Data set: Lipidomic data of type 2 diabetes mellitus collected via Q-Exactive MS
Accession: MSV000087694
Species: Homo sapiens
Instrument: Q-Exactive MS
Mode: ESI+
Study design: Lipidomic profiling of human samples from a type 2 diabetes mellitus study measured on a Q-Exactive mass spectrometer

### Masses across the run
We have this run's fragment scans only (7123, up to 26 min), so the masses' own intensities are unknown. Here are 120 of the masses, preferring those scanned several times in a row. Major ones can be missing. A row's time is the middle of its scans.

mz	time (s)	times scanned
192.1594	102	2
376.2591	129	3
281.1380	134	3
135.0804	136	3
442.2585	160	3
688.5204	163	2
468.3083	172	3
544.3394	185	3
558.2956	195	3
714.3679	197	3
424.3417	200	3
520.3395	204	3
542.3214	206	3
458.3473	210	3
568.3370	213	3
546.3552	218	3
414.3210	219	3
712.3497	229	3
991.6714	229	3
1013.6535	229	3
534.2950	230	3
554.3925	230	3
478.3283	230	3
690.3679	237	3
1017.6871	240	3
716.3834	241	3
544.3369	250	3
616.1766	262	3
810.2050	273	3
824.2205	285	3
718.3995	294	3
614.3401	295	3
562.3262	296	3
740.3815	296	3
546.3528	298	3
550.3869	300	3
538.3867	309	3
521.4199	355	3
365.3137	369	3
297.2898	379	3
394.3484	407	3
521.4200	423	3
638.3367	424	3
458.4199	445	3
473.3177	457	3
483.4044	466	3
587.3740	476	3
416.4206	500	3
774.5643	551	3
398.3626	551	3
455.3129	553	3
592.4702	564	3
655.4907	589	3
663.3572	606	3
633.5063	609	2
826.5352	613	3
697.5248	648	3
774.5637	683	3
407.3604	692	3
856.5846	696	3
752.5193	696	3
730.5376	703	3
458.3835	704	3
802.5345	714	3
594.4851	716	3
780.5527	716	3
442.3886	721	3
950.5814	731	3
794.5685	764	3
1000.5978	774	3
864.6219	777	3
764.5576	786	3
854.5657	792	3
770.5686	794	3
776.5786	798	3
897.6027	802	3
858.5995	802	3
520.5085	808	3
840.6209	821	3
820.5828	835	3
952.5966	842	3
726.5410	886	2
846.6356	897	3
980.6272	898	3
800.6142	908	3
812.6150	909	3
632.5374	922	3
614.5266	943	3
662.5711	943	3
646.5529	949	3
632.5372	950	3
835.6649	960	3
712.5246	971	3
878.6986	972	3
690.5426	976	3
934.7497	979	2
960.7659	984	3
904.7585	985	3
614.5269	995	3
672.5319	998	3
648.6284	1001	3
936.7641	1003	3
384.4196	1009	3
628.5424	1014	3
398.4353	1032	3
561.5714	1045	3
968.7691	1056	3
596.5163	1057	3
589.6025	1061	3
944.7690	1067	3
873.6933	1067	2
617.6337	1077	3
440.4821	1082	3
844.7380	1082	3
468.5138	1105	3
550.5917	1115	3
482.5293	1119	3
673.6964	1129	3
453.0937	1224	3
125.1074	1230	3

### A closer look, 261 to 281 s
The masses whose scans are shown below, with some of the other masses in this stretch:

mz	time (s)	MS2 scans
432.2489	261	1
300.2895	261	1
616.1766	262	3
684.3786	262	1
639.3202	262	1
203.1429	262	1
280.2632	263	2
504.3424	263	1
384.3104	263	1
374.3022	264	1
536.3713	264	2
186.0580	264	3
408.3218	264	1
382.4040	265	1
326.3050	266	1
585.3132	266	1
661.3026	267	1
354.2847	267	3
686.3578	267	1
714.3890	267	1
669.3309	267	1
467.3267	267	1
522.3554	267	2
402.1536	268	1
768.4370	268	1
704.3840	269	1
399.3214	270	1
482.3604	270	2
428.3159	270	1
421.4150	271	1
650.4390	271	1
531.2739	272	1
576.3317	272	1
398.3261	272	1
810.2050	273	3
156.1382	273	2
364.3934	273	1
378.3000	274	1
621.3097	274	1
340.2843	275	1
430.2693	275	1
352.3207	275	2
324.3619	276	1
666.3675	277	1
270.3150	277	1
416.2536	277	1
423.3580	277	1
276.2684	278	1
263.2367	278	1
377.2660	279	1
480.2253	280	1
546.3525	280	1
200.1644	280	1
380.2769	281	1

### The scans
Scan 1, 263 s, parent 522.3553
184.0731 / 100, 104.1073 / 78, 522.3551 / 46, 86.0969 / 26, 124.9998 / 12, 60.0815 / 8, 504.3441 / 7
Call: LPC 18:1, C26H52NO7P, [M+H]+; lysophosphatidylcholine by its class-specific fragments. Double-bond position and branching are not determined.
Peaks:
  60.0815 C3H10N+
  86.0969 C5H12N+
  104.1073 C5H14NO+
  124.9998 C2H6O4P+
  184.0731 C5H15NO4P+
  522.3551 C26H53NO7P+ precursor

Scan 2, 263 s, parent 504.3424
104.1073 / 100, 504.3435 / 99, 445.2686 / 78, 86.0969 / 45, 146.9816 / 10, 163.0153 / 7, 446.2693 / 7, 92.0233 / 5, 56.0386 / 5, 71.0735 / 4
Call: A weak lead: LPC O-16:0, C24H52NO6P, [M+Na]+. (p = 0.63).
Peaks:
  86.0969 C5H12N+
  104.1073 C5H14NO+
  146.9816 C2H5NaO4P+
  445.2686 C21H43NaO6P+ (loss of C3H9N)
  504.3435 C24H52NNaO6P+ precursor

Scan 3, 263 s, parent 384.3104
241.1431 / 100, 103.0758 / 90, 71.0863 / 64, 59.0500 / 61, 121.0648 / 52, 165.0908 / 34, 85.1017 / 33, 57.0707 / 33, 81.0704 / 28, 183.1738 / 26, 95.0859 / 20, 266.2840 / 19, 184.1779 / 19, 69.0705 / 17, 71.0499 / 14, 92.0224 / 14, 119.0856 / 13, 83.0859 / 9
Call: Ion C22H42NO4+, likely [M+NH4]+ of C22H38O4; structure open. (p = 0.97).
Peaks:
  57.0707 C4H9+
  59.0500 C3H7O+
  69.0705 C5H9+
  71.0499 C4H7O+
  71.0863 C5H11+
  81.0704 C6H9+
  83.0859 C6H11+
  85.1017 C6H13+
  95.0859 C7H11+
  103.0758 C5H11O2+
  119.0856 C9H11+
  121.0648 C8H9O+
  165.0908 C10H13O2+
  241.1431 C13H21O4+
  266.2840 C18H36N+
Possible structures for C22H38O4 [M+NH4]+ (probability):
  CCCCCCC(C)(C)c1ccc(OCCOCCOCCOC)cc1 (in silico): 0.13
  other: 0.87

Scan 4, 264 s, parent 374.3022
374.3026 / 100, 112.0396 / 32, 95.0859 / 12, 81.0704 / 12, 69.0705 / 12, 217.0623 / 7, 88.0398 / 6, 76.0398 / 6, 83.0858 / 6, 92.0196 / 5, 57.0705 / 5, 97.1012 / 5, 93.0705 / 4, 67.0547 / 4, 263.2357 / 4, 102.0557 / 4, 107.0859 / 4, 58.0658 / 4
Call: Ion formula C22H41NNaO2+; adduct and structure open. This ion alone may not settle the call. (p = 0.94).
Peaks:
  57.0705 C4H9+
  58.0658 C3H8N+
  67.0547 C5H7+
  69.0705 C5H9+
  76.0398 C2H6NO2+
  81.0704 C6H9+
  83.0858 C6H11+
  88.0398 C3H6NO2+
  93.0705 C7H9+
  95.0859 C7H11+
  97.1012 C7H13+
  102.0557 C4H8NO2+
  107.0859 C8H11+
  112.0396 C5H6NO2+
  263.2357 C16H32NaO+
  374.3026 C22H41NNaO2+ precursor

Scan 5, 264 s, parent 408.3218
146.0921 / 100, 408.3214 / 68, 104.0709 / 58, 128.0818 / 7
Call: Ion C23H42N3O3+, likely [M+H]+ of C23H41N3O3; structure open. (p = 0.86).
Peaks:
  104.0709 C4H10NO2+
  128.0818 C5H10N3O+
  146.0921 C5H12N3O2+
  408.3214 C23H42N3O3+ precursor
Possible structures for C23H41N3O3 [M+H]+ (probability):
  CCCCCC=CCC=CCCCCCCCC(=O)NC(=N)N(C)CC(=O)OC (in silico): 0.20
  other: 0.80

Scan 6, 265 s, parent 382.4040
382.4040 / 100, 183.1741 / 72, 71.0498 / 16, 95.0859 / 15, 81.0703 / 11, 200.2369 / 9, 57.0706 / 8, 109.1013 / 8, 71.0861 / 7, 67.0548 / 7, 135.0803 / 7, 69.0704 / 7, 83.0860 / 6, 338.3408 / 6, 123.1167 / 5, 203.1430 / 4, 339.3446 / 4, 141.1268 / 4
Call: Ion formula C25H52NO+; adduct and structure open. (p = 0.96).
Peaks:
  57.0706 C4H9+
  67.0548 C5H7+
  69.0704 C5H9+
  71.0498 C4H7O+
  71.0861 C5H11+
  81.0703 C6H9+
  83.0860 C6H11+
  95.0859 C7H11+
  109.1013 C8H13+
  123.1167 C9H15+
  141.1268 C9H17O+
  183.1741 C12H23O+
  200.2369 C13H30N+
  382.4040 C25H52NO+ precursor
Possible structures for C25H52NO [M]+ (probability):
  CCCCCCCCCCC[N+](C)(C)CCCC(=O)CCCCCCCC (in silico): 0.12
  other: 0.88

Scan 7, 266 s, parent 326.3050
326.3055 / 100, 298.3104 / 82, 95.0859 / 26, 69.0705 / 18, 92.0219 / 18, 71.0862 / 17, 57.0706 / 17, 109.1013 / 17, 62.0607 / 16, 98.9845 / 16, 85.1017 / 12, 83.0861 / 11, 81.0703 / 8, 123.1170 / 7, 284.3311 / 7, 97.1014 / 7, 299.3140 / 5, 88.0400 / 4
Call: Ion formula C20H40NO2+; adduct and structure open. (p = 1.00).
Peaks:
  57.0706 C4H9+
  62.0607 C2H8NO+
  69.0705 C5H9+
  71.0862 C5H11+
  81.0703 C6H9+
  83.0861 C6H11+
  85.1017 C6H13+
  88.0400 C3H6NO2+
  95.0859 C7H11+
  97.1014 C7H13+
  109.1013 C8H13+
  123.1170 C9H15+
  298.3104 C19H40NO+ (loss of CO)
  326.3055 C20H40NO2+ precursor

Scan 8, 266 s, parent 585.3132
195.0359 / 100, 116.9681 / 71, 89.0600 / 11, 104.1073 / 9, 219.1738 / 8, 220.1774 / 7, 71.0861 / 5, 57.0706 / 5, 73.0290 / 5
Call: Fragments with one fitting formula: 104.1073 C5H14NO+, 89.0600 C4H9O2+, 71.0861 C5H11+.

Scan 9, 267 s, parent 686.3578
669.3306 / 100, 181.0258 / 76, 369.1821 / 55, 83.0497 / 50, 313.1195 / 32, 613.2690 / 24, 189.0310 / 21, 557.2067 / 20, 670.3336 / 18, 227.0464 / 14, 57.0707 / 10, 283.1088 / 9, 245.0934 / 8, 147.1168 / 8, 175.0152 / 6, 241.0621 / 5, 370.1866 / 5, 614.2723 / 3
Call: Ion C34H58NO9P2+, likely [M+NH4]+ of C34H54O9P2; structure open. (p = 0.80).
Peaks:
  57.0707 C4H9+
  83.0497 C5H7O+
  147.1168 C11H15+
  175.0152 C6H8O4P+
  181.0258 C5H10O5P+
  189.0310 C7H10O4P+
  227.0464 C10H12O4P+
  241.0621 C11H14O4P+
  245.0934 C11H18O4P+
  557.2067 C26H39O9P2+
  613.2690 C30H47O9P2+ (loss of C4H11N)

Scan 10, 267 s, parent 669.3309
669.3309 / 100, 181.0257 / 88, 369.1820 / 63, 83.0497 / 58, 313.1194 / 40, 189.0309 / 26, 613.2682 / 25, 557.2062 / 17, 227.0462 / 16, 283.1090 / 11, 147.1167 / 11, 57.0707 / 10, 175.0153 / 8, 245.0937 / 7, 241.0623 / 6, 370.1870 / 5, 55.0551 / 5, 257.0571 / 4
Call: Elutes with scan 9, and together they fit one molecule, C34H54O9P2, as [M+NH4]+ there and [M+H]+ here. That would make the ion C34H55O9P2+.
Peaks:
  55.0551 C4H7+
  57.0707 C4H9+
  83.0497 C5H7O+
  147.1167 C11H15+
  175.0153 C6H8O4P+
  181.0257 C5H10O5P+
  189.0309 C7H10O4P+
  241.0623 C11H14O4P+
  245.0937 C11H18O4P+
  257.0571 C11H14O5P+
  557.2062 C26H39O9P2+
  669.3309 C34H55O9P2+ precursor
Possible structures for C34H54O9P2 [M+H]+ (probability):
  COP(=O)(OCC1(CO)COP(=O)(Oc2ccc(C(C)(C)C)cc2C(C)(C)C)OC1)Oc1ccc(C(C)(C)C)cc1C(C)(C)C (in silico): 0.19
  other: 0.81

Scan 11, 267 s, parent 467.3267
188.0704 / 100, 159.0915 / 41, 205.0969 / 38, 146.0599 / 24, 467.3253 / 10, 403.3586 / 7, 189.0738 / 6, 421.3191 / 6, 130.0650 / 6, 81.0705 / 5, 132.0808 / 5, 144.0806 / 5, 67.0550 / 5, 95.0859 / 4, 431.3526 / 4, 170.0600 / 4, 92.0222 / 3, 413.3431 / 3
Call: Ion C29H43N2O3+, likely [M+H]+ of C29H42N2O3; structure open. (p = 0.97). Likely class: Carboxylic acids and derivatives.
Peaks:
  67.0550 C5H7+
  81.0705 C6H9+
  95.0859 C7H11+
  130.0650 C9H8N+
  132.0808 C9H10N+
  144.0806 C10H10N+
  146.0599 C9H8NO+
  159.0915 C10H11N2+
  188.0704 C11H10NO2+
  205.0969 C11H13N2O2+
  467.3253 C29H43N2O3+ precursor

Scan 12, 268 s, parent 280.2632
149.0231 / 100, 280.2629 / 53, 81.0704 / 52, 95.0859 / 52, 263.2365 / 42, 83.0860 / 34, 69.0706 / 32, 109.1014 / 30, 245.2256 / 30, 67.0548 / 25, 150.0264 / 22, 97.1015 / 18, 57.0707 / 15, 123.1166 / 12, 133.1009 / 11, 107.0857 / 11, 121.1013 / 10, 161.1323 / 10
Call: Ion formula C18H34NO+; adduct and structure open. (p = 0.96).
Peaks:
  57.0707 C4H9+
  67.0548 C5H7+
  69.0706 C5H9+
  81.0704 C6H9+
  83.0860 C6H11+
  95.0859 C7H11+
  97.1015 C7H13+
  107.0857 C8H11+
  109.1014 C8H13+
  121.1013 C9H13+
  123.1166 C9H15+
  133.1009 C10H13+
  280.2629 C18H34NO+ precursor

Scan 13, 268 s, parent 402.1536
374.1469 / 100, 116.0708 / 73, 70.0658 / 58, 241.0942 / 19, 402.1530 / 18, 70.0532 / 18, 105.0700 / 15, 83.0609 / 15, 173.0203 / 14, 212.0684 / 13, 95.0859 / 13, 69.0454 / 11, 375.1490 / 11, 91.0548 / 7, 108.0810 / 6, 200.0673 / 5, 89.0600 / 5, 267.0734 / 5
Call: Fragments with one fitting formula: 116.0708 C5H10NO2+, 108.0810 C7H10N+, 105.0700 C8H9+, 95.0859 C7H11+, 91.0548 C7H7+, 89.0600 C4H9O2+, 83.0609 C4H7N2+, 70.0658 C4H8N+, 69.0454 C3H5N2+. Often a marker: 70.0658 (proline immonium); isomers are possible.

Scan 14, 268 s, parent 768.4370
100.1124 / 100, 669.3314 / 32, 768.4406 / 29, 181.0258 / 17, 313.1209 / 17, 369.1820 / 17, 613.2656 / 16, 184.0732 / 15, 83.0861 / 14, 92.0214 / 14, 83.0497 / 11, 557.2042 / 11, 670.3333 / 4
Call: Fragments with one fitting formula: 100.1124 C6H14N+, 83.0861 C6H11+, 83.0497 C5H7O+.

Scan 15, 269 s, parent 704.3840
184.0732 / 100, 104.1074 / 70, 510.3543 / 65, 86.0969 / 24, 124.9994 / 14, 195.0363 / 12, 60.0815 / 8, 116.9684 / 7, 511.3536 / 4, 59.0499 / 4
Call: Fragments with one fitting formula: 104.1074 C5H14NO+, 86.0969 C5H12N+. Often a marker: 104.1074 (choline); isomers are possible.

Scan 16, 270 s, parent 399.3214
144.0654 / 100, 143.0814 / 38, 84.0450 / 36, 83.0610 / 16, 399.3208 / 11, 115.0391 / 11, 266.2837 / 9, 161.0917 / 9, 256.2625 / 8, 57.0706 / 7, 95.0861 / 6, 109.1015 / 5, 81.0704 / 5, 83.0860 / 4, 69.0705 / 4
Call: Likely methyl (2S)-5-amino-2-(hexadecanoylamino)-5-oxopentanoate, CCCCCCCCCCCCCCCC(=O)NC(CCC(N)=O)C(=O)OC or a close isomer (C22H42N2O4, [M+H]+). (p = 0.75). Likely class: Carboxylic acids and derivatives.
Peaks:
  57.0706 C4H9+
  69.0705 C5H9+
  81.0704 C6H9+
  83.0610 C4H7N2+
  83.0860 C6H11+
  84.0450 C4H6NO+
  95.0861 C7H11+
  109.1015 C8H13+
  115.0391 C5H7O3+
  143.0814 C6H11N2O2+
  144.0654 C6H10NO3+
  161.0917 C6H13N2O3+
  399.3208 C22H43N2O4+ precursor

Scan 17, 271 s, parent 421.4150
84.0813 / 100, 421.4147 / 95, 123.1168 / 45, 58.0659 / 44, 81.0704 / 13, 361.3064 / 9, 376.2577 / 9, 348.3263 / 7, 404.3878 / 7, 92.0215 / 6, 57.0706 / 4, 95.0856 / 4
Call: Ion C27H53N2O+, likely [M+H]+ of C27H52N2O; structure open. (p = 0.87).
Peaks:
  57.0706 C4H9+
  58.0659 C3H8N+
  81.0704 C6H9+
  84.0813 C5H10N+
  95.0856 C7H11+
  123.1168 C9H15+
  348.3263 C23H42NO+ (loss of C4H11N)
  421.4147 C27H53N2O+ precursor
Possible structures for C27H52N2O [M+H]+ (probability):
  CCCCCCCCC=CCCCCCCCC(=O)NC1CC(C)(C)NC(C)(C)C1 (in silico): 0.21
  other: 0.79

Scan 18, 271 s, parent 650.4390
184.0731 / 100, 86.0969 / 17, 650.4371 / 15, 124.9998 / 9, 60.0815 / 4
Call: Probably PC 25:1;O, C33H65NO9P, as [M]+. (p = 0.70).
Peaks:
  86.0969 C5H12N+
  124.9998 C2H6O4P+
  184.0731 C5H15NO4P+
  650.4371 C33H65NO9P+ precursor

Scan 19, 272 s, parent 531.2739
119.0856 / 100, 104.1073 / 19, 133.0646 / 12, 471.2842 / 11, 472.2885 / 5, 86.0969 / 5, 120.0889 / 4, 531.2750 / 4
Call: Fragments with one fitting formula: 133.0646 C9H9O+, 119.0856 C9H11+, 104.1073 C5H14NO+. Often a marker: 104.1073 (choline); isomers are possible. Tentative formulas, best first: C25H43N2O8S+, score 0.11.

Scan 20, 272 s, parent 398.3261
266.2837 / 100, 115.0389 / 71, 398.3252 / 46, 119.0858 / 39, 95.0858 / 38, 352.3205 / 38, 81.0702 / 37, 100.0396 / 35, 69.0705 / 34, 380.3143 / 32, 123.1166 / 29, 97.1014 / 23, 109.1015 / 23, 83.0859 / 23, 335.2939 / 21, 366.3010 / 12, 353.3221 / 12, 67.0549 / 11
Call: Ion formula C23H44NO4+; adduct and structure open. (p = 0.92).
Peaks:
  67.0549 C5H7+
  69.0705 C5H9+
  81.0702 C6H9+
  83.0859 C6H11+
  95.0858 C7H11+
  97.1014 C7H13+
  100.0396 C4H6NO2+
  109.1015 C8H13+
  115.0389 C5H7O3+
  119.0858 C9H11+
  123.1166 C9H15+
  366.3010 C22H40NO3+ (loss of CH4O)
  398.3252 C23H44NO4+ precursor

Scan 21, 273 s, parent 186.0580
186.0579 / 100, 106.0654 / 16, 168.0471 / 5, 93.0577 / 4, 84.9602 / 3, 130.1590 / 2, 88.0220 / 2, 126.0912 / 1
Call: Best ion formula, uncertain: C8H12NO2S+. (p = 0.62).
Peaks:
  88.0220 C3H6NS+ (loss of C5H6O2)
  93.0577 C6H7N+•
  106.0654 C7H8N+ (loss of CH4O2S)
  186.0579 C8H12NO2S+ precursor

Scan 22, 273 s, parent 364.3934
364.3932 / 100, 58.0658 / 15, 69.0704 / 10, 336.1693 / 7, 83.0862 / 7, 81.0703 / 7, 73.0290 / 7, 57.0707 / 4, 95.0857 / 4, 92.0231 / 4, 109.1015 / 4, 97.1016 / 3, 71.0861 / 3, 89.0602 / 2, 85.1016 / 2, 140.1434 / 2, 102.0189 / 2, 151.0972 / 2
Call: Fragments with one fitting formula: 151.0972 C6H15O4+, 140.1434 C9H18N+, 109.1015 C8H13+, 102.0189 C3H4NO3+, 97.1016 C7H13+, 95.0857 C7H11+, 89.0602 C4H9O2+, 85.1016 C6H13+, 83.0862 C6H11+, 81.0703 C6H9+, 73.0290 C3H5O2+, 71.0861 C5H11+, 69.0704 C5H9+, 58.0658 C3H8N+. Often a marker: 89.0602 (polyethylene glycol unit); isomers are possible.

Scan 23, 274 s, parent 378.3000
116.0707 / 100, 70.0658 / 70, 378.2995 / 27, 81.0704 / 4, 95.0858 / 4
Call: Level 3: related to the [M+H-H2O]+ ion of 3-hydroxyhexadecanoyl proline, CCCCCCCCCCCCCC(O)CC(=O)N1CCCC1C(=O)O, with +C2H2 (+26.0157 Da). That gives C23H40NO3+. Likely change: C2H2 more (two carbons and a double bond).
Peaks:
  70.0658 C4H8N+
  81.0704 C6H9+
  95.0858 C7H11+
  116.0707 C5H10NO2+
  378.2995 C23H40NO3+ precursor

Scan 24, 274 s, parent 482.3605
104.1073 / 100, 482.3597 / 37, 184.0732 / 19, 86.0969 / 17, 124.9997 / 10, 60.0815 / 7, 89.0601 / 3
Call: LPC O-16:0, C24H52NO6P, [M+H]+ (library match). The spectrum gives chain length, not branching or attachment site. Class: ether lysophosphatidylcholine.
Peaks:
  60.0815 C3H10N+
  86.0969 C5H12N+
  104.1073 C5H14NO+
  124.9997 C2H6O4P+
  184.0732 C5H15NO4P+
  482.3597 C24H53NO6P+ precursor

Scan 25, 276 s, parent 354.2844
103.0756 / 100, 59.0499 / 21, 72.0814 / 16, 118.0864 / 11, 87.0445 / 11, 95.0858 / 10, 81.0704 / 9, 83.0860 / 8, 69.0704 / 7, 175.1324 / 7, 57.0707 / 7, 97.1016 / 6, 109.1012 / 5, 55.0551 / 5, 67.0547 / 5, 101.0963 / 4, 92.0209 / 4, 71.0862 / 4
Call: Ion C17H40NO6+, likely [M+NH4]+ of C17H36O6; structure open. (p = 0.90). Likely class: Organooxygen compounds.
Peaks:
  55.0551 C4H7+
  57.0707 C4H9+
  59.0499 C3H7O+
  67.0547 C5H7+
  69.0704 C5H9+
  81.0704 C6H9+
  83.0860 C6H11+
  87.0445 C4H7O2+
  95.0858 C7H11+
  97.1016 C7H13+
  103.0756 C5H11O2+
  109.1012 C8H13+
  175.1324 C9H19O3+
Possible structures for C17H36O6 [M+NH4]+ (probability):
  CCCCOCCOCCOCOCCOCCOCCCC: 0.40
  other: 0.60

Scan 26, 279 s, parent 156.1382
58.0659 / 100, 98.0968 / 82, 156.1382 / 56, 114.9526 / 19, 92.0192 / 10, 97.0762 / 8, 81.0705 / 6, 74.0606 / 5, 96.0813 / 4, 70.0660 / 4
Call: Tentatively Triacetonamine, CC1(C)CC(=O)CC(C)(C)N1 (C9H17NO, [M+H]+). (p = 0.66).
Peaks:
  58.0659 C3H8N+ (loss of C6H10O)
  74.0606 C3H8NO+ (loss of C6H10)
  81.0705 C6H9+ (loss of C3H9NO)
  96.0813 C6H10N+ (loss of C3H8O)
  98.0968 C6H12N+ (loss of C3H6O)
  156.1382 C9H18NO+ precursor
Possible structures for C9H17NO [M+H]+ (probability):
  Triacetonamine, CC1(C)CC(=O)CC(C)(C)N1: 0.66
  other: 0.34

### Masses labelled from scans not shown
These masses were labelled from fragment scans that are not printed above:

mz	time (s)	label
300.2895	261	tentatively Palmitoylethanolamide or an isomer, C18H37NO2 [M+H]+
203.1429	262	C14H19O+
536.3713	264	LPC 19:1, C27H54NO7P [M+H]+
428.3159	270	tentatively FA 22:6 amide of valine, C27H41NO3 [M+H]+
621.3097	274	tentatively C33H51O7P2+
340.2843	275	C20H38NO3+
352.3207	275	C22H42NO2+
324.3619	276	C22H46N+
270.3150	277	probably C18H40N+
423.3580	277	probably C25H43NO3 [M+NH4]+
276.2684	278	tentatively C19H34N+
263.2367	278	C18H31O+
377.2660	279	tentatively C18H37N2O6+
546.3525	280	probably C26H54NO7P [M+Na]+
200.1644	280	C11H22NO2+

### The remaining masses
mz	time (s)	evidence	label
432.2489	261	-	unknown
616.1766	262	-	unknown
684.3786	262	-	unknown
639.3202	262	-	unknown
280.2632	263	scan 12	C18H34NO+
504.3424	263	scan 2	tentatively LPC O-16:0, C24H52NO6P [M+Na]+
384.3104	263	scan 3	probably C22H38O4 [M+NH4]+
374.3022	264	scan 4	probably C22H41NNaO2+
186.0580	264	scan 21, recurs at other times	tentatively C8H12NO2S+ (perhaps background, or a peak's tail)
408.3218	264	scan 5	probably C23H41N3O3 [M+H]+
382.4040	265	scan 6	C25H52NO+
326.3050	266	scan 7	C20H40NO2+
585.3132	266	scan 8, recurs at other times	unknown (perhaps background, or a peak's tail)
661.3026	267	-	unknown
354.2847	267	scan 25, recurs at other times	probably C17H36O6 [M+NH4]+ (perhaps background, or a peak's tail)
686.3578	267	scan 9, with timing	probably [M+NH4]+ of the molecule that gives 669.3309 (C34H54O9P2)
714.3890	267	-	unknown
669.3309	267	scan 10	probably C34H54O9P2 [M+H]+
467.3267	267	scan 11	probably C29H42N2O3 [M+H]+
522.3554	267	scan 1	LPC 18:1, C26H52NO7P [M+H]+
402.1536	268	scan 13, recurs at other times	unknown (perhaps background, or a peak's tail)
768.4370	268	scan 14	unknown
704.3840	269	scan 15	unknown
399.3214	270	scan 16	likely methyl (2S)-5-amino-2-(hexadecanoylamino)-5-oxopentanoate or an isomer, C22H42N2O4 [M+H]+
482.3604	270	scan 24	putatively LPC O-16:0, C24H52NO6P [M+H]+
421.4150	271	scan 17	probably C27H52N2O [M+H]+
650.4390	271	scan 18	likely PC 25:1;O, C33H65NO9P [M]+
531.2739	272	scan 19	unknown
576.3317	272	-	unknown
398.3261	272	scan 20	C23H44NO4+
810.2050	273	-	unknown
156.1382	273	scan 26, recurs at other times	tentatively Triacetonamine, C9H17NO [M+H]+, usually a lab contaminant (perhaps background, or a peak's tail)
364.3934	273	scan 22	unknown
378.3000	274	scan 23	C23H40NO3+
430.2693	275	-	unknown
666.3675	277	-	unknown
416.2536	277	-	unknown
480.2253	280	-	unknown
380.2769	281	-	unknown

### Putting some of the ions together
- At 267 s, 2 masses probably come from one molecule, C34H54O9P2: 669.3309 [M+H]+ and 686.3578 [M+NH4]+.